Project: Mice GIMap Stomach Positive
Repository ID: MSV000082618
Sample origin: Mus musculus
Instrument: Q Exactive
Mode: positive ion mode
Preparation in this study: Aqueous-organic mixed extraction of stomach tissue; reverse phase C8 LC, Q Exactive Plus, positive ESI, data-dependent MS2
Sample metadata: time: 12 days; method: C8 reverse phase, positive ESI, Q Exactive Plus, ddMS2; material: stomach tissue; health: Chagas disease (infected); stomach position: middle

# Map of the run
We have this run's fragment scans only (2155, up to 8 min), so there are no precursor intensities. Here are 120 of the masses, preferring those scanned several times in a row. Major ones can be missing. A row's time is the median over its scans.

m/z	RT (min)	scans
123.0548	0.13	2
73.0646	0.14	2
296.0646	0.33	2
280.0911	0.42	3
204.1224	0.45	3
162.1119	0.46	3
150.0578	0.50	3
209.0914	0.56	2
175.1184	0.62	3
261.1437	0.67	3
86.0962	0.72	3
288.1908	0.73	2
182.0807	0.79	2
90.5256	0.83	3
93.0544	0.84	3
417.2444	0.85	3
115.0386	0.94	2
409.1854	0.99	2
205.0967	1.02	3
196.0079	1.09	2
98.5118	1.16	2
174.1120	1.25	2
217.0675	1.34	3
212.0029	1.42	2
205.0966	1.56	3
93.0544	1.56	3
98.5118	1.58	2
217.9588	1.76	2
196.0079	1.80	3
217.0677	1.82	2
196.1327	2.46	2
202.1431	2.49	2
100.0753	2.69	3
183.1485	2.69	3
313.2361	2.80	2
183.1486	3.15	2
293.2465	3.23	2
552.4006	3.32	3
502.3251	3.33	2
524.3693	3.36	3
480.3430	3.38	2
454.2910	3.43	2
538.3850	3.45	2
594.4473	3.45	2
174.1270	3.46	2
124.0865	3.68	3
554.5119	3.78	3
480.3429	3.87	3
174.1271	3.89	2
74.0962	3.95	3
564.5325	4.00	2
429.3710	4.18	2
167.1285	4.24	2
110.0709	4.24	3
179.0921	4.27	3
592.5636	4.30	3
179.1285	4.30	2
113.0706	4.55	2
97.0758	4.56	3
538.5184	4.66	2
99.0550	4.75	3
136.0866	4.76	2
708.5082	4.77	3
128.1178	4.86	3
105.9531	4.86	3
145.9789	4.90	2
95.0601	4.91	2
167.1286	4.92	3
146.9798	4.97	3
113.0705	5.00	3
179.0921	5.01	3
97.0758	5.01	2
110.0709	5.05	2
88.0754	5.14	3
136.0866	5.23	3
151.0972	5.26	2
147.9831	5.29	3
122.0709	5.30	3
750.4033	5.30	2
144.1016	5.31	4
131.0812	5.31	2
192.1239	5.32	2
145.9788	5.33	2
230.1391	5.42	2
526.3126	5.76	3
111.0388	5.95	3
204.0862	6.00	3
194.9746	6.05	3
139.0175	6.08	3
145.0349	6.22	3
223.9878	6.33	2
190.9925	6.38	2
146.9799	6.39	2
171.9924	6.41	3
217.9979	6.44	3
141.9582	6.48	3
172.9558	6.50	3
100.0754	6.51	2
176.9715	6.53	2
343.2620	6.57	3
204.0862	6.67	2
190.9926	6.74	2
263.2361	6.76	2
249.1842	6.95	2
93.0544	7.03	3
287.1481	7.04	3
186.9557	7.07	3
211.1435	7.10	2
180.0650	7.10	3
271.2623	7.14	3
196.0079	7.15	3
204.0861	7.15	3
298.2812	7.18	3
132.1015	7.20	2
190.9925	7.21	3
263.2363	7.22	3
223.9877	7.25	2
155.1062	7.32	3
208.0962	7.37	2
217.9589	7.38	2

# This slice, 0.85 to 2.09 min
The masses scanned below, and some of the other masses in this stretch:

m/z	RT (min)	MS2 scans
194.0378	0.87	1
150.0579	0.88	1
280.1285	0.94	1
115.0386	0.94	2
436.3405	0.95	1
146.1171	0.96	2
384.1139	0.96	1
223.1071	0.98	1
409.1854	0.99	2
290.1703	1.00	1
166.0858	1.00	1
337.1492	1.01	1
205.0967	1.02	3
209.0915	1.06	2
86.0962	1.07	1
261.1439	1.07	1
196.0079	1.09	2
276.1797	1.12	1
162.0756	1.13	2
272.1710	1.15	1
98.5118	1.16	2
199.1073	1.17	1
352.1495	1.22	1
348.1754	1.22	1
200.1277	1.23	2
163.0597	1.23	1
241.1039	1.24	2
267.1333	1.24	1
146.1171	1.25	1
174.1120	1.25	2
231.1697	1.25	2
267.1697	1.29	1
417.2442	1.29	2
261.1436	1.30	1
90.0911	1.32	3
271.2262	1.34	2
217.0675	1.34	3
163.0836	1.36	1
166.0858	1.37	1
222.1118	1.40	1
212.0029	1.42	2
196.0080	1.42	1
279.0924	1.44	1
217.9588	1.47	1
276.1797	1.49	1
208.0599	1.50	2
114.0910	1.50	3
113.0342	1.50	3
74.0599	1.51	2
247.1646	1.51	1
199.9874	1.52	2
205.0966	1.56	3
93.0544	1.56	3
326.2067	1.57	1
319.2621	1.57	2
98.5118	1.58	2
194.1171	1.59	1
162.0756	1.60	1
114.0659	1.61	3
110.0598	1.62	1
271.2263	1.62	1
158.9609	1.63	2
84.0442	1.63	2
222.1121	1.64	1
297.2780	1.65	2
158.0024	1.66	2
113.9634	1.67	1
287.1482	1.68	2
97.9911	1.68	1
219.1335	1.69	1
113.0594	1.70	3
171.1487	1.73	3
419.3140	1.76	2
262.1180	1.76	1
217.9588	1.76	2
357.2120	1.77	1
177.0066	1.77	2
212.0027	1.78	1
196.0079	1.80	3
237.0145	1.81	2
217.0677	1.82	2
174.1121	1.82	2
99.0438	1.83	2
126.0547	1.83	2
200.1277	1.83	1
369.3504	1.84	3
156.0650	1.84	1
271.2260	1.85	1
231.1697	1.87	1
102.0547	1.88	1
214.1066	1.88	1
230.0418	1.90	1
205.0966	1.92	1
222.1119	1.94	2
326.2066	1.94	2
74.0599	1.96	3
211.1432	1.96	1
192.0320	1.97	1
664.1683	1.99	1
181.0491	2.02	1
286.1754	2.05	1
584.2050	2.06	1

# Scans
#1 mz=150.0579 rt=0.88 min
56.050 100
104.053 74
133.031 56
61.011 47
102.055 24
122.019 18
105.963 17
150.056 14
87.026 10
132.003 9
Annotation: The precursor loses H3N (ammonia) to 133.031, CH2O2 (formic acid (or H2O + CO)) to 104.053. [M+H]+ of Methionine (C5H11NO2S); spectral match. C(=O)(O)C(N)CCSC. (Carboxylic acids and derivatives)

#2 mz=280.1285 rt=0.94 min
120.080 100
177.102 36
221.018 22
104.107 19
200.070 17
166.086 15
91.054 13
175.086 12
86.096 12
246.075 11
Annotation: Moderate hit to asparaginyl-phenylalanine, O=C(N)CC(N)C(=O)NC(Cc1ccccc1)C(=O)O; C13H17N3O4 as [M+H]+. The formula is firmer than the structure. Compound class: Organic acids and derivatives / Carboxylic acids and derivatives.

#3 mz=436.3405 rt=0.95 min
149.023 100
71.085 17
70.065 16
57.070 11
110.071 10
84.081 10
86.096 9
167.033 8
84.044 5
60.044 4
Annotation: Likely formula C26H42O4 ([M+NH4]+, ion C26H46NO4+). Class: Benzene and substituted derivatives.

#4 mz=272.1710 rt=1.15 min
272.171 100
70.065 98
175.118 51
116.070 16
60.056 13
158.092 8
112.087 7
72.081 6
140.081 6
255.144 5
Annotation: Likely formula C11H21N5O3 ([M+H]+, ion C11H22N5O3+). Class: Carboxylic acids and derivatives.
Possible structures for C11H21N5O3 [M+H]+ (probability): NC(N)=NCCCC(N)C(=O)N1CCCC1C(=O)O (0.34); Prolylarginine, N=C(N)NCCCC(NC(=O)C1CCCN1)C(=O)O (0.07); not listed (0.59)

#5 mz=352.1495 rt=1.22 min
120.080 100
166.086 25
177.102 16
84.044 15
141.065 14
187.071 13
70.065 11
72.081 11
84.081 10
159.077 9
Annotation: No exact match. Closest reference: Glu-Val-Phe, CC(C)C(NC(=O)C(N)CCC(=O)O)C(=O)NC(Cc1ccccc1)C(=O)O ([M+H]+ 394.1973), shifted by -42.0470 (-C3H6). That gives C16H21N3O6 ([M+H]+). Treat the relationship as a lead only.

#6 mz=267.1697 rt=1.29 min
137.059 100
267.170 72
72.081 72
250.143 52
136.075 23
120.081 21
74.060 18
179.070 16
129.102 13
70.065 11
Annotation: Ion formula C14H23N2O3+; adduct and structure open.

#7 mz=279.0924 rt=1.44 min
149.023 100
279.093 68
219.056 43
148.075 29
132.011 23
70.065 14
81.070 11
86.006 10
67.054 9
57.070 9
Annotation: Small ions: 70.065 C4H8N+, 67.054 C5H7+, 57.070 C4H9+. No confident formula. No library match.

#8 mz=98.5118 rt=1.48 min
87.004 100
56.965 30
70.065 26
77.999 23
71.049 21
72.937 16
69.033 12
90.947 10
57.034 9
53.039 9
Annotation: No confident formula. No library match.

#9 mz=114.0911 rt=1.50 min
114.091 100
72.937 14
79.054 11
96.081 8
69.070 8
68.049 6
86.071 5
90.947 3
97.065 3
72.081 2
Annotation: Mass differences fit H2O to 96.081, H2O + NH3 to 79.054, CH3NO to 69.070, C2H6O to 68.049. Tentatively Caprolactam, OC1=NCCCCC1 (C6H11NO, [M+H]+).
Possible structures (probability): Caprolactam, OC1=NCCCCC1 as [M+H]+ (0.53); Aminocaproic acid, NCCCCCC(=O)O as [M+H-H2O]+ (0.04); not listed (0.43)

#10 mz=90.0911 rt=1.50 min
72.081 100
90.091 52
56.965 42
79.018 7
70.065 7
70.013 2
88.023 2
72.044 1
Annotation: Mass differences fit H2O to 72.081. Tentatively Dimethylethanolamine, CN(C)CCO or a related isomer (C4H11NO, [M+H]+). Class: Organonitrogen compounds.
Possible structures for C4H11NO [M+H]+ (probability): Dimethylethanolamine, CN(C)CCO (0.49); not listed (0.51)

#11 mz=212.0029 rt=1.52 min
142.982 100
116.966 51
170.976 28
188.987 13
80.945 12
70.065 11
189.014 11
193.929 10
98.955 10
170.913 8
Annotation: No confident formula. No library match.

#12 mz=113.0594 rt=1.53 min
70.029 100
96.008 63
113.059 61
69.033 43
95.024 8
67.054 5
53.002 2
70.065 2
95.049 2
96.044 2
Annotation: Best ion formula, uncertain: C6H9O2+. Possibly formed in the source.

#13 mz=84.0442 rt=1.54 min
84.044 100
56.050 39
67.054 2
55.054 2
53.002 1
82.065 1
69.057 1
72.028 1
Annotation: Mass differences fit CO to 56.050. Likely formula C4H5NO ([M+H]+, ion C4H6NO+).

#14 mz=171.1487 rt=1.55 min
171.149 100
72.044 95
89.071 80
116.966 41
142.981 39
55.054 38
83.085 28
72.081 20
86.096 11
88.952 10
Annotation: Peaks explained: 89.071 C3H9N2O+, 72.044 C3H6NO+, 55.054 C4H7+. Likely formula C9H18N2O ([M+H]+, ion C9H19N2O+).
Possible structures for C9H18N2O [M+H]+ (probability): 3-Cyclohexyl-1,1-dimethylurea, CN(C)C(=O)NC1CCCCC1 (0.16); not listed (0.84)

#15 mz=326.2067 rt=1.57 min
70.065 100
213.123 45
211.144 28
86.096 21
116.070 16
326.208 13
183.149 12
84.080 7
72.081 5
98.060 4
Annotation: Tentatively Ile-Pro-Pro, CCC(C)C(N)C(=O)N1CCCC1C(=O)N1CCCC1C(=O)O or a related isomer (C16H27N3O4, [M+H]+). Class: Polypeptides.

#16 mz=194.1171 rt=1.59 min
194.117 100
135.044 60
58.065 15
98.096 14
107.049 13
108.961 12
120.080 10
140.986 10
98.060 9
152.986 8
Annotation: Mass differences fit C3H9N to 135.044. Assigned product ions: 135.044 C8H7O2+, 107.049 C7H7O+, 98.096 C6H12N+, 58.065 C3H8N+. Likely formula C11H15NO2 ([M+H]+, ion C11H16NO2+).

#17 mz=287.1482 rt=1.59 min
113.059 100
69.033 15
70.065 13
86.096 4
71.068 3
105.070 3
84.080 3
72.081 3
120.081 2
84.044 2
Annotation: Small ions: 113.059 C6H9O2+, 70.065 C4H8N+, 69.033 C4H5O+. No confident formula. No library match.

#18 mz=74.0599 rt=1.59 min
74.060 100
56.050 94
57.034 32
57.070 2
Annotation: Mass differences fit NH3 to 57.034, H2O to 56.050. Peaks explained: 57.034 C3H5O+, 56.050 C3H6N+. Tentatively Aminoacetone, CC(=O)CN (C3H7NO, [M+H]+).
Possible structures for C3H7NO [M+H]+ (probability): Aminoacetone, CC(=O)CN (0.52); not listed (0.48)

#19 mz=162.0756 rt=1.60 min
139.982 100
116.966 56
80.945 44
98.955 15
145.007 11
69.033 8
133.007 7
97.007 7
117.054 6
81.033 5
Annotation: Assigned ions: 117.054 C5H9O3+, 81.033 C5H5O+, 69.033 C4H5O+. Best ion formula, uncertain: C6H12NO4+. Some main peaks are unassigned, so the spectrum may be mixed.

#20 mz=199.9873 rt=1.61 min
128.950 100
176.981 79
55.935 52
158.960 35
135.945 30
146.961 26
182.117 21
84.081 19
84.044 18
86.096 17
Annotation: Probably not a sample metabolite as such: iron adduct ion, FeC5H8N2O3+.

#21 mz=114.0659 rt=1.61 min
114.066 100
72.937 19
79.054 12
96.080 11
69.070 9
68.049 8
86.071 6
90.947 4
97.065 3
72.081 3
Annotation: Mass differences fit CO to 86.071. Ion formula C4H8N3O+; adduct and structure open.

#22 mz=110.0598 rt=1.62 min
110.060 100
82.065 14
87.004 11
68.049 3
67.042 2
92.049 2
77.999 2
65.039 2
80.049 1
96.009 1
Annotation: Mass differences fit H2O to 92.049, CO to 82.065, C2H2O to 68.049, CH3NO to 65.039. Assigned product ions: 92.049 C6H6N+, 82.065 C5H8N+, 68.049 C4H6N+, 65.039 C5H5+. Best ion formula, uncertain: C6H8NO+.

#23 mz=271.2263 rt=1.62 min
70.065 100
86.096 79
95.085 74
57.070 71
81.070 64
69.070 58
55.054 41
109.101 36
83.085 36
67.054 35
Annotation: Small ions: 95.085 C7H11+, 81.070 C6H9+, 70.065 C4H8N+, 69.070 C5H9+, 57.070 C4H9+. Possible markers: 70.065 (proline immonium). No confident formula. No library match.

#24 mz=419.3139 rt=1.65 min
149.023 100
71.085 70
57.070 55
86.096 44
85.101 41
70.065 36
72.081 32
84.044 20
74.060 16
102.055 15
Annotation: Small ions: 86.096 C5H12N+, 85.101 C6H13+, 71.085 C5H11+, 70.065 C4H8N+, 57.070 C4H9+. Possible markers: 86.096 (leucine or isoleucine immonium), 70.065 (proline immonium). No confident formula. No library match.

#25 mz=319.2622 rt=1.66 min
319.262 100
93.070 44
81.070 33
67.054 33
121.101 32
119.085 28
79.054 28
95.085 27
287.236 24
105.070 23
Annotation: Mass differences fit CH4O to 287.236. Small ions: 121.101 C9H13+, 119.085 C9H11+, 93.070 C7H9+, 81.070 C6H9+, 67.054 C5H7+. No confident formula. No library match.

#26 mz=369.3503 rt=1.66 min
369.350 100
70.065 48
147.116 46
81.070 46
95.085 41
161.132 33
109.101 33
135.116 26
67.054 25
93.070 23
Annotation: Small ions: 161.132 C12H17+, 147.116 C11H15+, 95.085 C7H11+, 81.070 C6H9+, 70.065 C4H8N+. Possible markers: 70.065 (proline immonium). No confident formula. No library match.

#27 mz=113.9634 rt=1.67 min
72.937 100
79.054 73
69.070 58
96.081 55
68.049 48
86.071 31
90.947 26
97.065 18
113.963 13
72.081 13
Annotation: Probably not a sample metabolite as such: iron adduct ion, FeC2H4NO+.

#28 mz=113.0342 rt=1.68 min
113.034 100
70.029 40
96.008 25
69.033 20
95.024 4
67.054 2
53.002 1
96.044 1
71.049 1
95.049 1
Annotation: Mass differences fit NH3 to 96.008, HNCO to 70.029. Tentatively Uracil, O=c1cc[nH]c(=O)[nH]1 or a related isomer (C4H4N2O2, [M+H]+). Class: Diazines.
Possible structures for C4H4N2O2 [M+H]+ (probability): Uracil, O=c1cc[nH]c(=O)[nH]1 (0.40); not listed (0.60)

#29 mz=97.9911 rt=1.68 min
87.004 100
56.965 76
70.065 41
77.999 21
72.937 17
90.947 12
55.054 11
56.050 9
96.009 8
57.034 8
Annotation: Probably not a sample metabolite as such: magnesium adduct ion, MgC2H4NS+.

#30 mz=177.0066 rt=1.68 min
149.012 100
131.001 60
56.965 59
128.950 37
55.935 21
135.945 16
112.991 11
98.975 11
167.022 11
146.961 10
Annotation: Likely inorganic or metal-containing ion.

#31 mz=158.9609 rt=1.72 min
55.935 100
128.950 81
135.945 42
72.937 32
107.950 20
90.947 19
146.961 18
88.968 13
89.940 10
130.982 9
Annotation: Likely inorganic or metal-containing ion.

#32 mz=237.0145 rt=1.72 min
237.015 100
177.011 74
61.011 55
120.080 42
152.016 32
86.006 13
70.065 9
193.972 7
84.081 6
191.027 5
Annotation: Tentatively 2-(4,5-dihydro-1,3-thiazol-2-yl)-1,3-benzothiazol-6-ol, Oc1ccc2nc(C3=NCCS3)sc2c1 (C10H8N2OS2, [M+H]+). Class: Benzothiazoles.
Possible structures for C10H8N2OS2 [M+H]+ (probability): 2-(4,5-dihydro-1,3-thiazol-2-yl)-1,3-benzothiazol-6-ol, Oc1ccc2nc(C3=NCCS3)sc2c1 (0.50); 2-(4,5-dihydro-1,3-thiazol-2-yl)-1,2-benzothiazol-3-one, O=c1c2ccccc2sn1C1=NCCS1 (0.04); 2-(4,5-dihydro-1,3-thiazol-2-yl)-1,3-benzothiazol-4-ol, Oc1cccc2sc(C3=NCCS3)nc12 (0.04); not listed (0.42)

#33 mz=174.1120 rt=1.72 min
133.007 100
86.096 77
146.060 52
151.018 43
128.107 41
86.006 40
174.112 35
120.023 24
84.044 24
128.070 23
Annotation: Mass differences fit CH2O2 to 128.107, C2H6O to 128.070. Likely formula C8H15NO3 ([M+H]+, ion C8H16NO3+).

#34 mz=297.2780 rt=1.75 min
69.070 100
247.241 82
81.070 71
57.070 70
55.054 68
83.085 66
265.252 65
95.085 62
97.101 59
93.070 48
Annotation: Mass differences fit CH4O to 265.252. Small ions: 83.085 C6H11+, 81.070 C6H9+, 69.070 C5H9+, 57.070 C4H9+, 55.054 C4H7+. No confident formula. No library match.

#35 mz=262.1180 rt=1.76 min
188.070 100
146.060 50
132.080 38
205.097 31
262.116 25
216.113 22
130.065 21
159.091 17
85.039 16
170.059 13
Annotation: Mass differences fit CH2O2 to 216.113. Assigned product ions: 216.113 C12H14N3O+, 205.097 C11H13N2O2+, 188.070 C11H10NO2+, 146.060 C9H8NO+, 132.080 C9H10N+, 130.065 C9H8N+. Tentatively Glycyl-tryptophan, NCC(=O)NC(Cc1c[nH]c2ccccc12)C(=O)O or a related isomer (C13H15N3O3, [M+H]+). Class: Carboxylic acids and derivatives.

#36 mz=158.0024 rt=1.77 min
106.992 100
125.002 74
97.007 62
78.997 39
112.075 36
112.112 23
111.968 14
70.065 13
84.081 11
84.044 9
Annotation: No confident formula. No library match.

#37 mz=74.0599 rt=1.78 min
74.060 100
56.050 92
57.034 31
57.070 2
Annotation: Mass differences fit NH3 to 57.034, H2O to 56.050. Tentatively Aminoacetone, CC(=O)CN (C3H7NO, [M+H]+).
Possible structures for C3H7NO [M+H]+ (probability): Aminoacetone, CC(=O)CN (0.52); not listed (0.48)

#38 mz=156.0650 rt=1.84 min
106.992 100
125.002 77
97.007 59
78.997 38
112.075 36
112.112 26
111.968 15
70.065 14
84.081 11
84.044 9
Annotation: Mass differences fit CO2 to 112.075, C3H2O3 to 70.065. Best ion formula, uncertain: C7H10NO3+. This ion alone may not settle the call. Some main peaks are unassigned, so the spectrum may be mixed.

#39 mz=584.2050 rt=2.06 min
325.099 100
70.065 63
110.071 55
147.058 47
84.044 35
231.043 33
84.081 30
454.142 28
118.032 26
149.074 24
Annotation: Likely formula C21H37N5O10S2 ([M+H]+, ion C21H38N5O10S2+).
Possible structures for C21H37N5O10S2 [M+H]+ (probability): CC(C)(CO)C(O)C(=O)NCCC(=O)NCCSSCC(NC(=O)CCC(N)C(=O)O)C(=O)NCC(=O)O (in silico) (0.23); not listed (0.77)

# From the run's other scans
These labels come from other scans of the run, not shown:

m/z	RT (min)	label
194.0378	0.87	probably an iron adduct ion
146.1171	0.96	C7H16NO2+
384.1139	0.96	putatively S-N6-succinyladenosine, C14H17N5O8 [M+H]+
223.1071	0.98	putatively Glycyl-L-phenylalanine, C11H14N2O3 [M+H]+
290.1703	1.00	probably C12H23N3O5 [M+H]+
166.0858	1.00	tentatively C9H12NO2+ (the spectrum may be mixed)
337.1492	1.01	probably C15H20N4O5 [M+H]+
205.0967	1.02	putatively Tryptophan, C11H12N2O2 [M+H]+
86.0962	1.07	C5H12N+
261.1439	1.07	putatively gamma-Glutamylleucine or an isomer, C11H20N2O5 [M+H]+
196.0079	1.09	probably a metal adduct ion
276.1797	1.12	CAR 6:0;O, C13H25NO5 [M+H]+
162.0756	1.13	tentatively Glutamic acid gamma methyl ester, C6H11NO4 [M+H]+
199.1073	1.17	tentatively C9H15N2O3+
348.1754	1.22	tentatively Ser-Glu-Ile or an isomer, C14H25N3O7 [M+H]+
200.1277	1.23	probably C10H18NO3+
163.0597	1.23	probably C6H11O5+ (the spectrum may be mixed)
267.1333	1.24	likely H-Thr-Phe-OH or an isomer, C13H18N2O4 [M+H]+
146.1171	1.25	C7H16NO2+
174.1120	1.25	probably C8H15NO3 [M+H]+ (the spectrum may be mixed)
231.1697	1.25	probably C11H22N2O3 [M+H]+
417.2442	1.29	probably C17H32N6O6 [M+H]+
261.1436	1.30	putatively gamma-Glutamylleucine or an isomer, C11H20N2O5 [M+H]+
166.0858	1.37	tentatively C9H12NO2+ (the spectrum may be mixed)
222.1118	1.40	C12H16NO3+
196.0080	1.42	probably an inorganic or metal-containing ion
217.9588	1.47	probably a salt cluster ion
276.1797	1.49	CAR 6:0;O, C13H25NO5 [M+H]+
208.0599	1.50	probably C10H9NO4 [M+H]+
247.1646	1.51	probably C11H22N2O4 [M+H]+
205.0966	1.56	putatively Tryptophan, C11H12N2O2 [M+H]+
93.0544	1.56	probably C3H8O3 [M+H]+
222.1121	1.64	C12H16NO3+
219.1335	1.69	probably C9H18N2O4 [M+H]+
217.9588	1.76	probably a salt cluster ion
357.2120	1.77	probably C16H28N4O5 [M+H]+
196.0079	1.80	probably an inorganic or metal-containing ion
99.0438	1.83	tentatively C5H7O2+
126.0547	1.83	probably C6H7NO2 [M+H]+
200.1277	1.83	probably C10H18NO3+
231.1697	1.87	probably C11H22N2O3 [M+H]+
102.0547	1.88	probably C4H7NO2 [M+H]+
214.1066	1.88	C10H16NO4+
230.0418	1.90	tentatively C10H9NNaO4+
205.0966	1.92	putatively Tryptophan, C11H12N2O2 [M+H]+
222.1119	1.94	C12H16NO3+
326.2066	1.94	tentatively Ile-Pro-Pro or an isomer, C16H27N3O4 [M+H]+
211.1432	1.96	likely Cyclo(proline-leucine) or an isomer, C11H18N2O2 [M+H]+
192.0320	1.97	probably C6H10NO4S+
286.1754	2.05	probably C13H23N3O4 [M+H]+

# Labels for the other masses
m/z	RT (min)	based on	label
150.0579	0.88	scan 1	putatively Methionine, C5H11NO2S [M+H]+
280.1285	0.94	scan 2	tentatively asparaginyl-phenylalanine or an isomer, C13H17N3O4 [M+H]+
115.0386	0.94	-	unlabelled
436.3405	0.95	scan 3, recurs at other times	probably C26H42O4 [M+NH4]+ (perhaps background, or a peak's tail)
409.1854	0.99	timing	probably [2M+H]+ of the molecule that gives 205.0967 (putatively Tryptophan)
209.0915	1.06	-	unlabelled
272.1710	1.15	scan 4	probably C11H21N5O3 [M+H]+
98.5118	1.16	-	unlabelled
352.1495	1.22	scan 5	probably C16H21N3O6 [M+H]+
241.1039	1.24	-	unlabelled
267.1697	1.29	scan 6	C14H23N2O3+
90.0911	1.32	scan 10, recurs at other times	tentatively Dimethylethanolamine or an isomer, C4H11NO [M+H]+ (perhaps background, or a peak's tail)
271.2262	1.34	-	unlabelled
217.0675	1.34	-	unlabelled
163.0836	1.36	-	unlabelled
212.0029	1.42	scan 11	unlabelled
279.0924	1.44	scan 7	unlabelled
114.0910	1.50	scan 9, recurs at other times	tentatively Caprolactam, C6H11NO [M+H]+, usually a lab contaminant (perhaps background, or a peak's tail)
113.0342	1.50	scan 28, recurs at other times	tentatively Uracil or an isomer, C4H4N2O2 [M+H]+ (perhaps background, or a peak's tail)
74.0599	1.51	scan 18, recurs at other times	tentatively Aminoacetone, C3H7NO [M+H]+ (perhaps background, or a peak's tail)
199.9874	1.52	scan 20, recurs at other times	probably an iron adduct ion (perhaps background, or a peak's tail)
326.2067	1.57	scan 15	tentatively Ile-Pro-Pro or an isomer, C16H27N3O4 [M+H]+
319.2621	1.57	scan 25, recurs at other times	unlabelled (perhaps background, or a peak's tail)
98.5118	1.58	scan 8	unlabelled
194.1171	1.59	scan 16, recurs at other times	probably C11H15NO2 [M+H]+ (perhaps background, or a peak's tail)
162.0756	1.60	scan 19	tentatively C6H12NO4+ (the spectrum may be mixed)
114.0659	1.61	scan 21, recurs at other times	probably C4H8N3O+ (perhaps background, or a peak's tail)
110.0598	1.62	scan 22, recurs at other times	tentatively C6H8NO+ (perhaps background, or a peak's tail)
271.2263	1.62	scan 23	unlabelled
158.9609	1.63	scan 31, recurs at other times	probably an inorganic or metal-containing ion (perhaps background, or a peak's tail)
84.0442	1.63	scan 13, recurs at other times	probably C4H5NO [M+H]+ (perhaps background, or a peak's tail)
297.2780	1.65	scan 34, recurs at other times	unlabelled (perhaps background, or a peak's tail)
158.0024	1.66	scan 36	unlabelled
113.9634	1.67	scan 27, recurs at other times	probably an iron adduct ion (perhaps background, or a peak's tail)
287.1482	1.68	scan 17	unlabelled
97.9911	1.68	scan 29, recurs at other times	probably a magnesium adduct ion (perhaps background, or a peak's tail)
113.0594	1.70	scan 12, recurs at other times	tentatively C6H9O2+ (perhaps background, or a peak's tail)
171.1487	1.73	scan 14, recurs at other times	probably C9H18N2O [M+H]+ (perhaps background, or a peak's tail)
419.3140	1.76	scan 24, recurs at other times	unlabelled (perhaps background, or a peak's tail)
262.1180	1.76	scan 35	tentatively Glycyl-tryptophan or an isomer, C13H15N3O3 [M+H]+
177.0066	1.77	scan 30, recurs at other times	probably an inorganic or metal-containing ion (perhaps background, or a peak's tail)
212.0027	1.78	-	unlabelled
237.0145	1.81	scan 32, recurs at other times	tentatively 2-(4,5-dihydro-1,3-thiazol-2-yl)-1,3-benzothiazol-6-ol, C10H8N2OS2 [M+H]+ (perhaps background, or a peak's tail)
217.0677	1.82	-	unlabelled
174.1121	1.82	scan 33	probably C8H15NO3 [M+H]+
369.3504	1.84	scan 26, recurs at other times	unlabelled (perhaps background, or a peak's tail)
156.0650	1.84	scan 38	tentatively C7H10NO3+ (the spectrum may be mixed)
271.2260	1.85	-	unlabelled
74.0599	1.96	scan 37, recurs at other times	tentatively Aminoacetone, C3H7NO [M+H]+ (perhaps background, or a peak's tail)
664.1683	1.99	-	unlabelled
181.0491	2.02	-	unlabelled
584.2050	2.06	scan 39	probably C21H37N5O10S2 [M+H]+

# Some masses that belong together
- At 1.02 min, 2 masses probably come from one molecule, putatively Tryptophan (C11H12N2O2): 205.0967 [M+H]+ and 409.1854 [2M+H]+.